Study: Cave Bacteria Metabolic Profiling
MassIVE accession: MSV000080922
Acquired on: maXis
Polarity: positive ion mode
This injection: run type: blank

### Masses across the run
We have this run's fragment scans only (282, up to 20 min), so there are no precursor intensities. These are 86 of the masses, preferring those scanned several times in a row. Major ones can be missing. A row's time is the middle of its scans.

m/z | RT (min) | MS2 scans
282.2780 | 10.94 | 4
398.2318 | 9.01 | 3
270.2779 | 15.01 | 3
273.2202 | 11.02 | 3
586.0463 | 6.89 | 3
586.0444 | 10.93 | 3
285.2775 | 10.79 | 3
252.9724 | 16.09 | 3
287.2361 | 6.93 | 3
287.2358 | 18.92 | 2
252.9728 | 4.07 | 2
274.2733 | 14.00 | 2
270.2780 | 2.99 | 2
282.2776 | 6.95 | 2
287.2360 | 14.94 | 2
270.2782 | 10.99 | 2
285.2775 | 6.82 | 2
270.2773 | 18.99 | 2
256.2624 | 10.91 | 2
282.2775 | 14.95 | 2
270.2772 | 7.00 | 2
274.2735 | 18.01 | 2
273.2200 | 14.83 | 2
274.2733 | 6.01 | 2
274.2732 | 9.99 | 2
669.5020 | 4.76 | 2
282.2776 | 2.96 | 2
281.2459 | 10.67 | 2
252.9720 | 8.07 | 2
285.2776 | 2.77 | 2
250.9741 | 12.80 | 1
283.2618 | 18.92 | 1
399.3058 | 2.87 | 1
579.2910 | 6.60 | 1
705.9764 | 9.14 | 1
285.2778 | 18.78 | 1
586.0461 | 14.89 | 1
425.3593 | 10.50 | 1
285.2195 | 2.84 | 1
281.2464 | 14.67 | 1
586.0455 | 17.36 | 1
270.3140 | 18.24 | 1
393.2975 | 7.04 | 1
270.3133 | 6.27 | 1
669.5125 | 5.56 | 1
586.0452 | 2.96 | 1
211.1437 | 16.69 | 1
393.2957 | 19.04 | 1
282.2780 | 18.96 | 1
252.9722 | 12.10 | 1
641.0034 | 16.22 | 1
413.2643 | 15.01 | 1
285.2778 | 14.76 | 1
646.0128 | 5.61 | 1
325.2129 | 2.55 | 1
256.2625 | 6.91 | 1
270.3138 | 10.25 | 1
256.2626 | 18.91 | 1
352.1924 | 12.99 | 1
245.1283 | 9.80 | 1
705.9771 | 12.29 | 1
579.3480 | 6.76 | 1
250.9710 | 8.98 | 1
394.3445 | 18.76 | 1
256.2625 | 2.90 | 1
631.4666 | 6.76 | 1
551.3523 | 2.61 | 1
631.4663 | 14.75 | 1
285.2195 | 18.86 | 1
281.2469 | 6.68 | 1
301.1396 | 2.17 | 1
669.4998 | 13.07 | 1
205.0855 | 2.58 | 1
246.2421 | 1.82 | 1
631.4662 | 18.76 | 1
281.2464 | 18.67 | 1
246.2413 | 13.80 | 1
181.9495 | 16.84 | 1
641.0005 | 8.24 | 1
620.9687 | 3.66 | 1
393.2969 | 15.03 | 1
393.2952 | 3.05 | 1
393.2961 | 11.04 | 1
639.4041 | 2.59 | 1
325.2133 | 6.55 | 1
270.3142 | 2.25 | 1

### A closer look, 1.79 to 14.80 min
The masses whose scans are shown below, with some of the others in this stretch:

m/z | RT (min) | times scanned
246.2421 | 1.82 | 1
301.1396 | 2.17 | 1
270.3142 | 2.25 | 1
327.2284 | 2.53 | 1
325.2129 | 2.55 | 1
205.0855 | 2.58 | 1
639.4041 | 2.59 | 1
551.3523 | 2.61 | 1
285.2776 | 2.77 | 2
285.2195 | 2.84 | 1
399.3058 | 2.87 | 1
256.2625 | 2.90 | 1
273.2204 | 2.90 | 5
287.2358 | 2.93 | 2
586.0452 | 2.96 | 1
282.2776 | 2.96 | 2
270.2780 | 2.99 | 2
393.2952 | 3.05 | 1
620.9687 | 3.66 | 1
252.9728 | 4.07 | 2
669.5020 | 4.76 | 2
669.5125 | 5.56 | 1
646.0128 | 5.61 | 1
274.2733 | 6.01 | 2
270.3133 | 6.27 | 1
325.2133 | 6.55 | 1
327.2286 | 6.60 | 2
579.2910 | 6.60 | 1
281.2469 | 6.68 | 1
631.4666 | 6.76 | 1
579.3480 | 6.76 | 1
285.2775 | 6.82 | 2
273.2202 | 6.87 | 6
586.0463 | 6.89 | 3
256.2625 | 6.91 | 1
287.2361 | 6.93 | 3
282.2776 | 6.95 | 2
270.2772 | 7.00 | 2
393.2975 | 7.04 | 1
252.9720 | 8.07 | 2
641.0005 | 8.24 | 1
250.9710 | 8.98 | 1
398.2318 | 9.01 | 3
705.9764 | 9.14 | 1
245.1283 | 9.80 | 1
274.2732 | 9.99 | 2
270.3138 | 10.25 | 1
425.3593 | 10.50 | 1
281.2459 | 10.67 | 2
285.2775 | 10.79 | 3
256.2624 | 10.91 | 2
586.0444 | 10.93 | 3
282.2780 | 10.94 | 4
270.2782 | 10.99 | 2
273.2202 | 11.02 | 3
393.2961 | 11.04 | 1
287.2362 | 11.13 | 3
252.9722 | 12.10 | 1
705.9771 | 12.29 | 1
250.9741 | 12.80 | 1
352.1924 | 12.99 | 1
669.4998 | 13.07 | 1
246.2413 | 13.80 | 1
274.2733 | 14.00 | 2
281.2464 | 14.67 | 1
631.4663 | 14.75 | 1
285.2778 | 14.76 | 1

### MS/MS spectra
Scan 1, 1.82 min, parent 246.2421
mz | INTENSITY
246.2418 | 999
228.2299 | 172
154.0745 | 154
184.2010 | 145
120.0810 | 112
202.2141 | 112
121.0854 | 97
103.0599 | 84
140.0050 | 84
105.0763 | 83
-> Neutral losses: H2O to 228.2299.

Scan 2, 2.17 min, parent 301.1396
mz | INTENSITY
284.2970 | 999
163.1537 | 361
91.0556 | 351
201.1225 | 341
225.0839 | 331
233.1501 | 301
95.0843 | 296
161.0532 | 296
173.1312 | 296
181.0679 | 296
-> Small ions: 163.1537 C6H19N4O+.

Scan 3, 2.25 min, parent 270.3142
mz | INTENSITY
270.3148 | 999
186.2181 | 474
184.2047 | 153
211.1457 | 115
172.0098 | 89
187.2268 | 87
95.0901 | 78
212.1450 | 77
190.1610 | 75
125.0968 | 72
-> Best ion formula, uncertain: C18H40N+.

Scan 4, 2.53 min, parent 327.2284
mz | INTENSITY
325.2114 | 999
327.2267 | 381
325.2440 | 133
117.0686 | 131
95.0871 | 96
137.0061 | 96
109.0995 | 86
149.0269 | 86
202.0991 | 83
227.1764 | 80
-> Small ions: 95.0871 C7H11+. Tentative formulas, best first: C17H31N2O4+, score 0.20.

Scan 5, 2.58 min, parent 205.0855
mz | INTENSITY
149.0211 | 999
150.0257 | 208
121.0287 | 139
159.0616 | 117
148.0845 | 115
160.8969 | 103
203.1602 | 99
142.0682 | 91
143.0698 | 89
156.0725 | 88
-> Ion formula C12H13O3+; adduct and structure open. Much of the strong signal is not assigned to this ion.

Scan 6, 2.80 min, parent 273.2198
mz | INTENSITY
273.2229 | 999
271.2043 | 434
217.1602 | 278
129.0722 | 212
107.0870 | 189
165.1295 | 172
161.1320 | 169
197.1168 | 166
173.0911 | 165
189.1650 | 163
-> Best ion formula, uncertain: C19H29O+.

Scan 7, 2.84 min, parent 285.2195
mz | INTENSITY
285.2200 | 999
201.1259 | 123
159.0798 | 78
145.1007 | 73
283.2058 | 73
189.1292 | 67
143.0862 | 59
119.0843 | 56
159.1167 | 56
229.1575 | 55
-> Best ion formula, uncertain: C20H29O+. This scan alone may not settle the call.
Peak assignments:
119.0843: C9H11+
143.0862: C11H11+
145.1007: C11H13+
159.0798: C11H11O+
159.1167: C12H15+
189.1292: C13H17O+ loss of C7H12
201.1259: C14H17O+ loss of C6H12
229.1575: C16H21O+ loss of C4H8
285.2200: C20H29O+ (precursor)

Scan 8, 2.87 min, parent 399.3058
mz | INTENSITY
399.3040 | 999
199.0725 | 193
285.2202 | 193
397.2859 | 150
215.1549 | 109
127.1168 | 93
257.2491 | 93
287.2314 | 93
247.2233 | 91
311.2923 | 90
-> Best ion formula, uncertain: C28H40Na+. This ion alone may not settle the call.

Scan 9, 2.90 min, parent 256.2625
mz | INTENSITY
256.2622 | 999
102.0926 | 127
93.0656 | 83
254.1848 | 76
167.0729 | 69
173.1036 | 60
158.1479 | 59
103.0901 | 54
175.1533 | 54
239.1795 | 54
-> Best ion formula, uncertain: C16H34NO+. This scan alone may not settle the call.

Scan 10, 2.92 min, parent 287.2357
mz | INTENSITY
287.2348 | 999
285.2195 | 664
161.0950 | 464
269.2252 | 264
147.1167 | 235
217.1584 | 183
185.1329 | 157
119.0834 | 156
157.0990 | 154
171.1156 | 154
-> Ion formula C20H31O+; adduct and structure open.
Peak assignments:
147.1167: C11H15+
161.0950: C11H13O+
171.1156: C13H15+
185.1329: C14H17+
217.1584: C15H21O+ loss of C5H10
269.2252: C20H29+ loss of H2O
287.2348: C20H31O+ (precursor)

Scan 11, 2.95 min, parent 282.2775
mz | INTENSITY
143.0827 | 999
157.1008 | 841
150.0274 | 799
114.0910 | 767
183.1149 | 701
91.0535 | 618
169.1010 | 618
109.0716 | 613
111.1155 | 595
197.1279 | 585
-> Best ion formula, uncertain: C18H36NO+. This scan alone may not settle the call. Much of the strong signal is not assigned to this ion.

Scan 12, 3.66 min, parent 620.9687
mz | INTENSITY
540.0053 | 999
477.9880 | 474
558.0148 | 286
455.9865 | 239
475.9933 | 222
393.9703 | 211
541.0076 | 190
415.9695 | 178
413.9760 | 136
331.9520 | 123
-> Reads as inorganic or metal-containing ion.

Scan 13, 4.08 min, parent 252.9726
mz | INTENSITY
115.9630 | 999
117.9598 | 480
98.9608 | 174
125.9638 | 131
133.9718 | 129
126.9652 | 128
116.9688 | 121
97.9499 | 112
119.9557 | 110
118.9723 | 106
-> Reads as inorganic or metal-containing ion. This scan alone may not settle the call.

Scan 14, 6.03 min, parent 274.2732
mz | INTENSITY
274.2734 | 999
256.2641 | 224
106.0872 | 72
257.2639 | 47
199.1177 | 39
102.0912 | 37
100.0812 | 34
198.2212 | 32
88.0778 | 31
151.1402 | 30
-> Best ion formula, uncertain: C16H36NO2+.

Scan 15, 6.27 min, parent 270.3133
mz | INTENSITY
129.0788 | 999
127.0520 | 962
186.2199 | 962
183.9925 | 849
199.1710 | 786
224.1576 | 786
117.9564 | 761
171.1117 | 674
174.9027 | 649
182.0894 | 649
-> Best ion formula, uncertain: C18H40N+. This scan alone may not settle the call.

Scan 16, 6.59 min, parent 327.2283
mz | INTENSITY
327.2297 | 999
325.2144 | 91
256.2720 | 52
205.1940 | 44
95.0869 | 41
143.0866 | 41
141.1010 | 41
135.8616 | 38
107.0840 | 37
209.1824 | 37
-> Best ion formula, uncertain: C20H32NaO2+. This ion alone may not settle the call.

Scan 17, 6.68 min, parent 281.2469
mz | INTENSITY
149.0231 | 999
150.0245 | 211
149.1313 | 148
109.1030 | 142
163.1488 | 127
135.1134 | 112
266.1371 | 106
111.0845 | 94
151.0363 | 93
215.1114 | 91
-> Small ions: 109.1030 C8H13+.

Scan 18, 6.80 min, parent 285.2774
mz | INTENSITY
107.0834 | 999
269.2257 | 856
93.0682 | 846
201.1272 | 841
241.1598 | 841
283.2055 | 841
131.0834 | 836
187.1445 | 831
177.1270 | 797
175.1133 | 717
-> Best ion formula, uncertain: C18H37O2+. This scan alone may not settle the call. Much of the strong signal is not assigned to this ion.

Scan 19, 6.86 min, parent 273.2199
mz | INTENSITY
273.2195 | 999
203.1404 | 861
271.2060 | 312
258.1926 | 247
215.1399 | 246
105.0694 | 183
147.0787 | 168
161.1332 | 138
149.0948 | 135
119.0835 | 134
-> Ion formula C19H29O+; adduct and structure open. This scan alone may not settle the call. Much of the strong signal is not assigned to this ion.

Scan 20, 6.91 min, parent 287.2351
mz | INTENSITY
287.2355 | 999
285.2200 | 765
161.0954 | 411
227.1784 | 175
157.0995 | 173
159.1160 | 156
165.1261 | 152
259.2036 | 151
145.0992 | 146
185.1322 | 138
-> Ion formula C20H31O+; adduct and structure open.
Peak assignments:
157.0995: C12H13+
159.1160: C12H15+
161.0954: C11H13O+
165.1261: C11H17O+
185.1322: C14H17+
227.1784: C17H23+ loss of C3H8O
259.2036: C18H27O+ loss of C2H4
287.2355: C20H31O+ (precursor)

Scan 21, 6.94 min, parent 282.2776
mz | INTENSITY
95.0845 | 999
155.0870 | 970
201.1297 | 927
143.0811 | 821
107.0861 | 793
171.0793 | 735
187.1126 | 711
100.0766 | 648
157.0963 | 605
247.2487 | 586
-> Best ion formula, uncertain: C18H36NO+. This scan alone may not settle the call. Much of the strong signal is not assigned to this ion.

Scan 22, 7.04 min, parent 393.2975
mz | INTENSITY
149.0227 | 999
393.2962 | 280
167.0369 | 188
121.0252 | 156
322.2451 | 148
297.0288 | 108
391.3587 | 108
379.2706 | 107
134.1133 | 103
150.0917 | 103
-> Best ion formula, uncertain: C22H42NaO4+. This scan alone may not settle the call.

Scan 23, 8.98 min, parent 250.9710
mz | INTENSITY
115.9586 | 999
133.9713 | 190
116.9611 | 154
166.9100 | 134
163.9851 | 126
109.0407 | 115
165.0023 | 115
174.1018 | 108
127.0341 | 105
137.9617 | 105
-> Tentative formulas, best first: C7H8ClN2O2S2+, score 0.25.

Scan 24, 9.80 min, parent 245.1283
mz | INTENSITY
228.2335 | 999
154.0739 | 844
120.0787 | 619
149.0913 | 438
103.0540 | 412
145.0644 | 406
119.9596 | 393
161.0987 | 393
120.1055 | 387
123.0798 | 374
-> Best ion formula, uncertain: C14H17N2O2+. Much of the strong signal is not assigned to this ion.

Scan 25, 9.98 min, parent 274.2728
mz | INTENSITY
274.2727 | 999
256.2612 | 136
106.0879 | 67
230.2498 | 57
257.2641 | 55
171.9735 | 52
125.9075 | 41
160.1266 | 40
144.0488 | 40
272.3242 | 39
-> Best ion formula, uncertain: C16H36NO2+.

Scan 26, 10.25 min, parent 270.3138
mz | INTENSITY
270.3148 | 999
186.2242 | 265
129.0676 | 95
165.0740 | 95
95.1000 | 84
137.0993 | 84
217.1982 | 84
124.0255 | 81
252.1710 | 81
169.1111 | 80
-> Best ion formula, uncertain: C18H40N+. This scan alone may not settle the call.

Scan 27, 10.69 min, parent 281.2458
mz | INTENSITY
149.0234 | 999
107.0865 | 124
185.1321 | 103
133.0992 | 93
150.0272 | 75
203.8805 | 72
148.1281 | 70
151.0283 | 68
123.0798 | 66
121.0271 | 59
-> Small ions: 107.0865 C8H11+.

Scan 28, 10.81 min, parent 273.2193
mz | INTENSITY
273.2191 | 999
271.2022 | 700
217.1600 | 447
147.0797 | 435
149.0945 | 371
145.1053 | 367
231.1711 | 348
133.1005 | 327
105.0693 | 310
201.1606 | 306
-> Best ion formula, uncertain: C19H29O+. This scan alone may not settle the call. Much of the strong signal is not assigned to this ion.

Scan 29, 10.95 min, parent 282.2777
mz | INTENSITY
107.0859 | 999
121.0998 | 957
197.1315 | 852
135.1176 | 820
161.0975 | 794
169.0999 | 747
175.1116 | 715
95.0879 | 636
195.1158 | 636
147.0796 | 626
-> Best ion formula, uncertain: C18H36NO+. This scan alone may not settle the call. Much of the strong signal is not assigned to this ion.

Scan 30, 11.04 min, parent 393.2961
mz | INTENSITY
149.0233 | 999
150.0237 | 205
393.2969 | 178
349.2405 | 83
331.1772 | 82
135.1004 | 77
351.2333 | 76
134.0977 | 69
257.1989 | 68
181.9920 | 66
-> Best ion formula, uncertain: C22H42NaO4+. This scan alone may not settle the call.

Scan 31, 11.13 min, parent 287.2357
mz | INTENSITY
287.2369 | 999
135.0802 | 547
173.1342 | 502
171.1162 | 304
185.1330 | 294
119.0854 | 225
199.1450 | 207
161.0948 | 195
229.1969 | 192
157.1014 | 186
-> C20H31O+; most likely C20H30O as [M+H]+. No structure assigned.
Peak assignments:
119.0854: C9H11+
135.0802: C9H11O+
157.1014: C12H13+
161.0948: C11H13O+
171.1162: C13H15+
173.1342: C13H17+
185.1330: C14H17+
229.1969: C17H25+ loss of C3H6O
287.2369: C20H31O+ (precursor)
Possible structures for C20H30O [M+H]+ (probability):
C=CC1(C)CCC2C(=CC(=O)C3C(C)(C)CCCC23C)C1: 0.04
CC12CCC3(C1)C(=CC2=O)CCC1C(C)(C)CCCC13C: 0.03
C=CC1(C)CC(=O)C2=C(CCC3C(C)(C)CCCC23C)C1: 0.03
something else: 0.90

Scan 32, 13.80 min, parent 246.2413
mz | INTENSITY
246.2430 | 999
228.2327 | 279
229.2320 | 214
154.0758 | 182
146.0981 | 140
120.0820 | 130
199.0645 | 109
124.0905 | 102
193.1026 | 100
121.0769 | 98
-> Best ion formula, uncertain: C14H32NO2+. This scan alone may not settle the call.

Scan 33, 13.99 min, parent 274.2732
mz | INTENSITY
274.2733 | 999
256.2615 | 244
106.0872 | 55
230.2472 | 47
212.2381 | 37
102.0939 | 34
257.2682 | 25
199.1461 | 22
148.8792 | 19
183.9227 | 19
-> C16H36NO2+; most likely C16H35NO2 as [M+H]+. No structure assigned.
Peak assignments:
106.0872: C4H12NO2+
212.2381: C14H30N+ loss of C2H6O2
230.2472: C14H32NO+ loss of C2H4O
256.2615: C16H34NO+ loss of H2O
274.2733: C16H36NO2+ (precursor)
Possible structures (probability):
Lauryldiethanolamine, CCCCCCCCCCCCN(CCO)CCO as [M+H]+: 0.08
Palmitic acid, CCCCCCCCCCCCCCCC(=O)O as [M+NH4]+: 0.05
something else: 0.87

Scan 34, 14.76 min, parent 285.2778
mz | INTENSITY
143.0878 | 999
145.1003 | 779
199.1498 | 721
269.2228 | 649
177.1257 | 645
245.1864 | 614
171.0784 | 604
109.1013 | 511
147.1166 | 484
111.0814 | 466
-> Best ion formula, uncertain: C18H37O2+. This scan alone may not settle the call. Much of the strong signal is not assigned to this ion.

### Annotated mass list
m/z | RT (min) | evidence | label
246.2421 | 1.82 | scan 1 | not assigned
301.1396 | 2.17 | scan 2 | not assigned
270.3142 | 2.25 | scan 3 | tentatively C18H40N+
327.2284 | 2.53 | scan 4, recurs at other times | not assigned (perhaps background, or a peak's tail)
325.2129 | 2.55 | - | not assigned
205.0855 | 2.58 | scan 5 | probably C12H13O3+ (the spectrum may be mixed)
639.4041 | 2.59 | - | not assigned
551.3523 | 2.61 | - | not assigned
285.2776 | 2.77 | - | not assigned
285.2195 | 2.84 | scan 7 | tentatively C20H29O+
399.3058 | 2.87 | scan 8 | tentatively C28H40Na+
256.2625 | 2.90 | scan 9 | tentatively C16H34NO+
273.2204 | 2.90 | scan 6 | tentatively C19H29O+
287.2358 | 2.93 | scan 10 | C20H31O+
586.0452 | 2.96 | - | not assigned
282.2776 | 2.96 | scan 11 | tentatively C18H36NO+ (the spectrum may be mixed)
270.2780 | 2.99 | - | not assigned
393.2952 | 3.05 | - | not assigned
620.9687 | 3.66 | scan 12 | probably an inorganic or metal-containing ion
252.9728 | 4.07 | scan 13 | probably an inorganic or metal-containing ion
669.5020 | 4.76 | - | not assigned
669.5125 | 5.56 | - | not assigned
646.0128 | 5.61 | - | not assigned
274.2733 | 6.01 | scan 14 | tentatively C16H36NO2+
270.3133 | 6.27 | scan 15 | tentatively C18H40N+
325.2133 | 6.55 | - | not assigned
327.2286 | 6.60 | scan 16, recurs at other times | tentatively C20H32NaO2+ (perhaps background, or a peak's tail)
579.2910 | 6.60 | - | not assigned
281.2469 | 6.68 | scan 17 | not assigned
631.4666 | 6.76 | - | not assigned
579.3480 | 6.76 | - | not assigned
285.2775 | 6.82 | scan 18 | tentatively C18H37O2+ (the spectrum may be mixed)
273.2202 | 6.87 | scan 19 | probably C19H29O+ (the spectrum may be mixed)
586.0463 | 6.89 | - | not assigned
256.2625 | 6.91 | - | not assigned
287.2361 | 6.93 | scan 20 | C20H31O+
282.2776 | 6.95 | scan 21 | tentatively C18H36NO+ (the spectrum may be mixed)
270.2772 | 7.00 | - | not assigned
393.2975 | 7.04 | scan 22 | tentatively C22H42NaO4+
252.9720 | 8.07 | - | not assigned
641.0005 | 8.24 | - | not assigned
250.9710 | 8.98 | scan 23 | not assigned
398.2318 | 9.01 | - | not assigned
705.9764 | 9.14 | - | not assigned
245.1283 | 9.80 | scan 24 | tentatively C14H17N2O2+ (the spectrum may be mixed)
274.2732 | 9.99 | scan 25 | tentatively C16H36NO2+
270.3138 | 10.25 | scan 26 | tentatively C18H40N+
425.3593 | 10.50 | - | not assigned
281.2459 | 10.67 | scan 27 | not assigned
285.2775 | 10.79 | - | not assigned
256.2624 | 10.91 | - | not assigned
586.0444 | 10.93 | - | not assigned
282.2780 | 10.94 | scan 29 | tentatively C18H36NO+ (the spectrum may be mixed)
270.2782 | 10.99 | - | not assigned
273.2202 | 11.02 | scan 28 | tentatively C19H29O+ (the spectrum may be mixed)
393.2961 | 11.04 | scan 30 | tentatively C22H42NaO4+
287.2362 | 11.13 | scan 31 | probably C20H30O [M+H]+
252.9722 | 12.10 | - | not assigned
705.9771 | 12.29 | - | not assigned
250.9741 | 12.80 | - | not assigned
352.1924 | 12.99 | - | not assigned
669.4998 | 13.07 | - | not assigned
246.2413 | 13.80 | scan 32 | tentatively C14H32NO2+
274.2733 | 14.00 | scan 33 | probably C16H35NO2 [M+H]+
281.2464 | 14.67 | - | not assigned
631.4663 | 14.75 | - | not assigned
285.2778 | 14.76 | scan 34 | tentatively C18H37O2+ (the spectrum may be mixed)